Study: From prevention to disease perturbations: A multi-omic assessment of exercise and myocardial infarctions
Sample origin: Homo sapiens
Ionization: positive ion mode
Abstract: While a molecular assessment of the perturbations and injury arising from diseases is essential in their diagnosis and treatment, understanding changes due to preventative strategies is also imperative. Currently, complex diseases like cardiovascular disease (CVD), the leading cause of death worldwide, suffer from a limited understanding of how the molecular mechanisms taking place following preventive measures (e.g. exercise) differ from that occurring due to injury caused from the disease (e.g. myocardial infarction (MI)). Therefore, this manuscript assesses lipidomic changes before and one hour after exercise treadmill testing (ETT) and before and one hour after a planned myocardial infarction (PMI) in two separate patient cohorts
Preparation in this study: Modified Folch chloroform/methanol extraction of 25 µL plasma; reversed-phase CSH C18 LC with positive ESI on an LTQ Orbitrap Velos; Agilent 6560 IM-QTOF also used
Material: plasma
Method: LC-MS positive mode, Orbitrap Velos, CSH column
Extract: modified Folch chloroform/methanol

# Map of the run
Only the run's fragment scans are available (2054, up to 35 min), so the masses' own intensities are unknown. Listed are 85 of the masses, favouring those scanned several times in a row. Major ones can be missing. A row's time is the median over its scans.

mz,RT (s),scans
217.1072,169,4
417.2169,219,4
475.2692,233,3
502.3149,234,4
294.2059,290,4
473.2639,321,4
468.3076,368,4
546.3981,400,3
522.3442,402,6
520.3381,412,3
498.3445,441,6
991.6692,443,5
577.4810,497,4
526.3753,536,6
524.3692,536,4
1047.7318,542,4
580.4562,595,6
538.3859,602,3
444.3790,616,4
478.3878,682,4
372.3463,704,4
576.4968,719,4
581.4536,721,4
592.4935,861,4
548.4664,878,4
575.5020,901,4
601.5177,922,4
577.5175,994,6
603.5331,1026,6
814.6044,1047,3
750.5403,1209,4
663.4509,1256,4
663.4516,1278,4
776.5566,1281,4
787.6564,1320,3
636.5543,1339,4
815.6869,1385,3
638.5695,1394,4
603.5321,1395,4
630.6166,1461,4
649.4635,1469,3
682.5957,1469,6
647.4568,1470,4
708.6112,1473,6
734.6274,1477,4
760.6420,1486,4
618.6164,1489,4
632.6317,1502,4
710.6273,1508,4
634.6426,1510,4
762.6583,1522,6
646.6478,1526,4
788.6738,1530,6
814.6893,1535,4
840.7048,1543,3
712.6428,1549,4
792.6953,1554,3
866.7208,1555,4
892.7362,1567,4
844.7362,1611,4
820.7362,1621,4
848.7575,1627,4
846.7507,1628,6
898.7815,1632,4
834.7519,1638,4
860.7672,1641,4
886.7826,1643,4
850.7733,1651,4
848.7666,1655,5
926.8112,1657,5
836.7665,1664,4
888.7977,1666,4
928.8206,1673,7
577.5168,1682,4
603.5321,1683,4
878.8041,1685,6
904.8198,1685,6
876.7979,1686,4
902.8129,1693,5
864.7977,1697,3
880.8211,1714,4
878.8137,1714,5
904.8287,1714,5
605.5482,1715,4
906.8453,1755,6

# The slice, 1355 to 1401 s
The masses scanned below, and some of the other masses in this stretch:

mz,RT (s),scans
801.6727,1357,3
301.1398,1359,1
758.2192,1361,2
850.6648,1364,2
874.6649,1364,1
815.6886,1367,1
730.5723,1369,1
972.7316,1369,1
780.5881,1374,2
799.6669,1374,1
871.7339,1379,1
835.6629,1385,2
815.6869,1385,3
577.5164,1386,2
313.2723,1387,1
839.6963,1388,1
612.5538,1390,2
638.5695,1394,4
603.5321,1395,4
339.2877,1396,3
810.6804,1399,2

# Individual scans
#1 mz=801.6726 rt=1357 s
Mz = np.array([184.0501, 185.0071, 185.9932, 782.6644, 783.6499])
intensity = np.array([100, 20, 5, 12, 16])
A weak lead: SM 41:2;O2, C46H91N2O6P, [M+H]+. The selected precursor is its M+2 isotope peak.

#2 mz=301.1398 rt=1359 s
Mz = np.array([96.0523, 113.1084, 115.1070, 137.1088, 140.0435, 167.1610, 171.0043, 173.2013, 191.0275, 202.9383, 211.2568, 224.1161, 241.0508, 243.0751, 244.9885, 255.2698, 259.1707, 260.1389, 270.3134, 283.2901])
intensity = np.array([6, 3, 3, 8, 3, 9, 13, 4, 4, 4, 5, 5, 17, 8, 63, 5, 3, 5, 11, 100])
Tentative composition C16H22NaO4+. A better scan would help confirm this.

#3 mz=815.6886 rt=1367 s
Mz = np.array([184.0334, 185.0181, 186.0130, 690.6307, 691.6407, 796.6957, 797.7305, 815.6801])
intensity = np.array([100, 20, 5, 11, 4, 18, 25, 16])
Tentative composition C47H94N2O6P+. The selected precursor is its M+2 isotope peak.

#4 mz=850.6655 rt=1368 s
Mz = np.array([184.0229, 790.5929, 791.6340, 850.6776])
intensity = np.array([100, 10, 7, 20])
Tentative composition C50H93NO7P+. A better scan would help confirm this.

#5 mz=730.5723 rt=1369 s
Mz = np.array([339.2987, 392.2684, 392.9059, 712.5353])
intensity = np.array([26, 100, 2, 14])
Tentative composition C41H81NO7P+. A better scan would help confirm this.

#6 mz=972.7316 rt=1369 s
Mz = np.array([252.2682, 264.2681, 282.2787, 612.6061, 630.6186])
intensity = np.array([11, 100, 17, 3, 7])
Likely formula C54H101NO13 ([M+H]+, ion C54H102NO13+). Class: Sphingolipids.
Peak assignments:
  630.6186 C42H80NO2+
  282.2787 C18H36NO+
  264.2681 C18H34N+
  252.2682 C17H34N+

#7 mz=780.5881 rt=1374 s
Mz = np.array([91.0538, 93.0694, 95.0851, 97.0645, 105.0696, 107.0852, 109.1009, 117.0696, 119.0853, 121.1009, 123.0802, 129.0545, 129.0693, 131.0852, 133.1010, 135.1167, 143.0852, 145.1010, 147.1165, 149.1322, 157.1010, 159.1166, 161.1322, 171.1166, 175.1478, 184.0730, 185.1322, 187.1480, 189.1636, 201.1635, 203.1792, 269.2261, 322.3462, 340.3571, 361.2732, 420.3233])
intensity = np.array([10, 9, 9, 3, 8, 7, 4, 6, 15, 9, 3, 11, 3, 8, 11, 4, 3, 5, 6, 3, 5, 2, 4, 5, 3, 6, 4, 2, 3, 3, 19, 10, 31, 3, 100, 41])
Ion formula C45H83NO7P+; adduct and structure open.
Peak assignments:
  420.3233 C22H47NO4P+
  361.2732 C23H37O3+
  322.3462 C22H44N+
  269.2261 C20H29+
  203.1792 C15H23+
  184.0730 C5H15NO4P+
  171.1166 C13H15+
  157.1010 C12H13+
  147.1165 C11H15+
  145.1010 C11H13+
  135.1167 C10H15+
  133.1010 C10H13+
  131.0852 C10H11+
  129.0545 C6H9O3+
  121.1009 C9H13+
  119.0853 C9H11+
  117.0696 C9H9+
  109.1009 C8H13+
  107.0852 C8H11+
  105.0696 C8H9+
  95.0851 C7H11+
  93.0694 C7H9+
  91.0538 C7H7+

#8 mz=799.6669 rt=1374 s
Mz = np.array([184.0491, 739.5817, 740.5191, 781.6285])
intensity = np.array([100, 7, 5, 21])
Likely the lipid SM 41:2;O2 (C46H91N2O6P, [M+H]+). A better scan would help confirm this.

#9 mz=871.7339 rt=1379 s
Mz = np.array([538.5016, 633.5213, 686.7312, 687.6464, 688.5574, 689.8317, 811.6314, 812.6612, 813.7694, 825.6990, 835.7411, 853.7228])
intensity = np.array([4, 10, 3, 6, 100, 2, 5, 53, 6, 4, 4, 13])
Neutral losses: H2O to 853.7228, C3H9N to 812.6612. Formula: undetermined. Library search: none.

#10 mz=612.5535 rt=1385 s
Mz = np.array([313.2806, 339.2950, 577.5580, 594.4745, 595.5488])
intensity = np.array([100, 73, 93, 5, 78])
Tentative composition C37H74NO5+.

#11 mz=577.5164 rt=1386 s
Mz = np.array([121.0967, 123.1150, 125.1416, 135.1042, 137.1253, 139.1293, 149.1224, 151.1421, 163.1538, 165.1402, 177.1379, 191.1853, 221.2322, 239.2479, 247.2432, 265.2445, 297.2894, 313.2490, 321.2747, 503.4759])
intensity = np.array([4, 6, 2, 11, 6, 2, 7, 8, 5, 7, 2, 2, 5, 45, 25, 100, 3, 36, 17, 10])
Tentative composition C37H69O4+. A better scan would help confirm this. Some main peaks are unassigned, so the spectrum may be mixed.

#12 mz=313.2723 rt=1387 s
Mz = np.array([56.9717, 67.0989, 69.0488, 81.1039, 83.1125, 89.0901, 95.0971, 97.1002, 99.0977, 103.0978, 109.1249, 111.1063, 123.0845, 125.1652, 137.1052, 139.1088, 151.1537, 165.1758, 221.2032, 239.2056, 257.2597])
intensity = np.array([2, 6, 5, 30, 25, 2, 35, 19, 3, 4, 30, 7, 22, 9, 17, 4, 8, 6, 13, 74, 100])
Tentative composition C19H37O3+. A better scan would help confirm this. Some main peaks are unassigned, so the spectrum may be mixed.

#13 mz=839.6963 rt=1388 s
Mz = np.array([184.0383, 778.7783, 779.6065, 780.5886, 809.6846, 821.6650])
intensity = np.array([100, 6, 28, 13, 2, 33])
A weak lead: SM 44:3;O2, C49H95N2O6P, [M+H]+. A better scan would help confirm this.
Peak assignments:
  821.6650 C49H92NO6P+•
  184.0383 C11H6NO2+

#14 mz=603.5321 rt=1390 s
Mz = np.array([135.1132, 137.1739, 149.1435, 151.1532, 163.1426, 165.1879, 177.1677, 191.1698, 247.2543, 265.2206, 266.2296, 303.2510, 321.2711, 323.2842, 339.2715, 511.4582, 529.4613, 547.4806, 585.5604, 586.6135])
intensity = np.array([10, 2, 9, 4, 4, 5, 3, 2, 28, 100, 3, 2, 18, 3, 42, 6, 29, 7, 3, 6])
Tentative composition C39H71O4+. A better scan would help confirm this. Some main peaks are unassigned, so the spectrum may be mixed.

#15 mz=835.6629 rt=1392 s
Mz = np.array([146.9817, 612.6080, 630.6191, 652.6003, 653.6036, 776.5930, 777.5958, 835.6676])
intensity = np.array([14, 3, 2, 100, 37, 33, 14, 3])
Likely formula C47H93N2O6P ([M+Na]+, ion C47H93N2NaO6P+).
Peak assignments:
  835.6676 C47H93N2NaO6P+ (precursor)
  776.5930 C44H84NNaO6P+
  146.9817 C2H5NaO4P+

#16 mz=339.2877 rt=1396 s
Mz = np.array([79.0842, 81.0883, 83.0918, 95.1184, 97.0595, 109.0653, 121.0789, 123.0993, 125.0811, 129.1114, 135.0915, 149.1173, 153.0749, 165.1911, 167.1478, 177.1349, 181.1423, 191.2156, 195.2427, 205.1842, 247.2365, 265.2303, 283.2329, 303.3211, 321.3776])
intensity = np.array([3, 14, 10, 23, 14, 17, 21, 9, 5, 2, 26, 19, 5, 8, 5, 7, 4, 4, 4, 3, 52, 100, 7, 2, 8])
Ion formula C21H39O3+; adduct and structure open. A better scan would help confirm this. Some main peaks are unassigned, so the spectrum may be mixed.

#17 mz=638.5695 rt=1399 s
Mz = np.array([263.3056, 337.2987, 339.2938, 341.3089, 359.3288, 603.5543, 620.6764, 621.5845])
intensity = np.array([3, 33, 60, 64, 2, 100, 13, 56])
Ion formula C39H76NO5+; adduct and structure open.

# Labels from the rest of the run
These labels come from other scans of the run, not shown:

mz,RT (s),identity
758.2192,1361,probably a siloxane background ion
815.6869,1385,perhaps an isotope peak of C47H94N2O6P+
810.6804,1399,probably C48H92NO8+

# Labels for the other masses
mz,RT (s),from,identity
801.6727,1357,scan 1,perhaps an isotope peak of C46H92N2O6P+
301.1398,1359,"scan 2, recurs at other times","tentatively C16H22NaO4+ (perhaps background, or a peak's tail)"
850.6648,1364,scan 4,tentatively C50H93NO7P+
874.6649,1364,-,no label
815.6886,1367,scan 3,perhaps an isotope peak of C47H94N2O6P+
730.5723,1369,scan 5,tentatively C41H81NO7P+
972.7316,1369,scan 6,probably C54H101NO13 [M+H]+
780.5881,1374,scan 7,C45H83NO7P+
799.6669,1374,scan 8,"likely SM 41:2;O2, C46H91N2O6P [M+H]+"
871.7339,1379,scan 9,no label
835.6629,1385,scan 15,probably C47H93N2O6P [M+Na]+
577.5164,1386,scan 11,tentatively C37H69O4+ (the spectrum may be mixed)
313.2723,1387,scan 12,tentatively C19H37O3+ (the spectrum may be mixed)
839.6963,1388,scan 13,"tentatively SM 44:3;O2, C49H95N2O6P [M+H]+"
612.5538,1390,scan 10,tentatively C37H74NO5+
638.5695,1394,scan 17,probably C39H76NO5+
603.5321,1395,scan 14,tentatively C39H71O4+ (the spectrum may be mixed)
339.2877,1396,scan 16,probably C21H39O3+ (the spectrum may be mixed)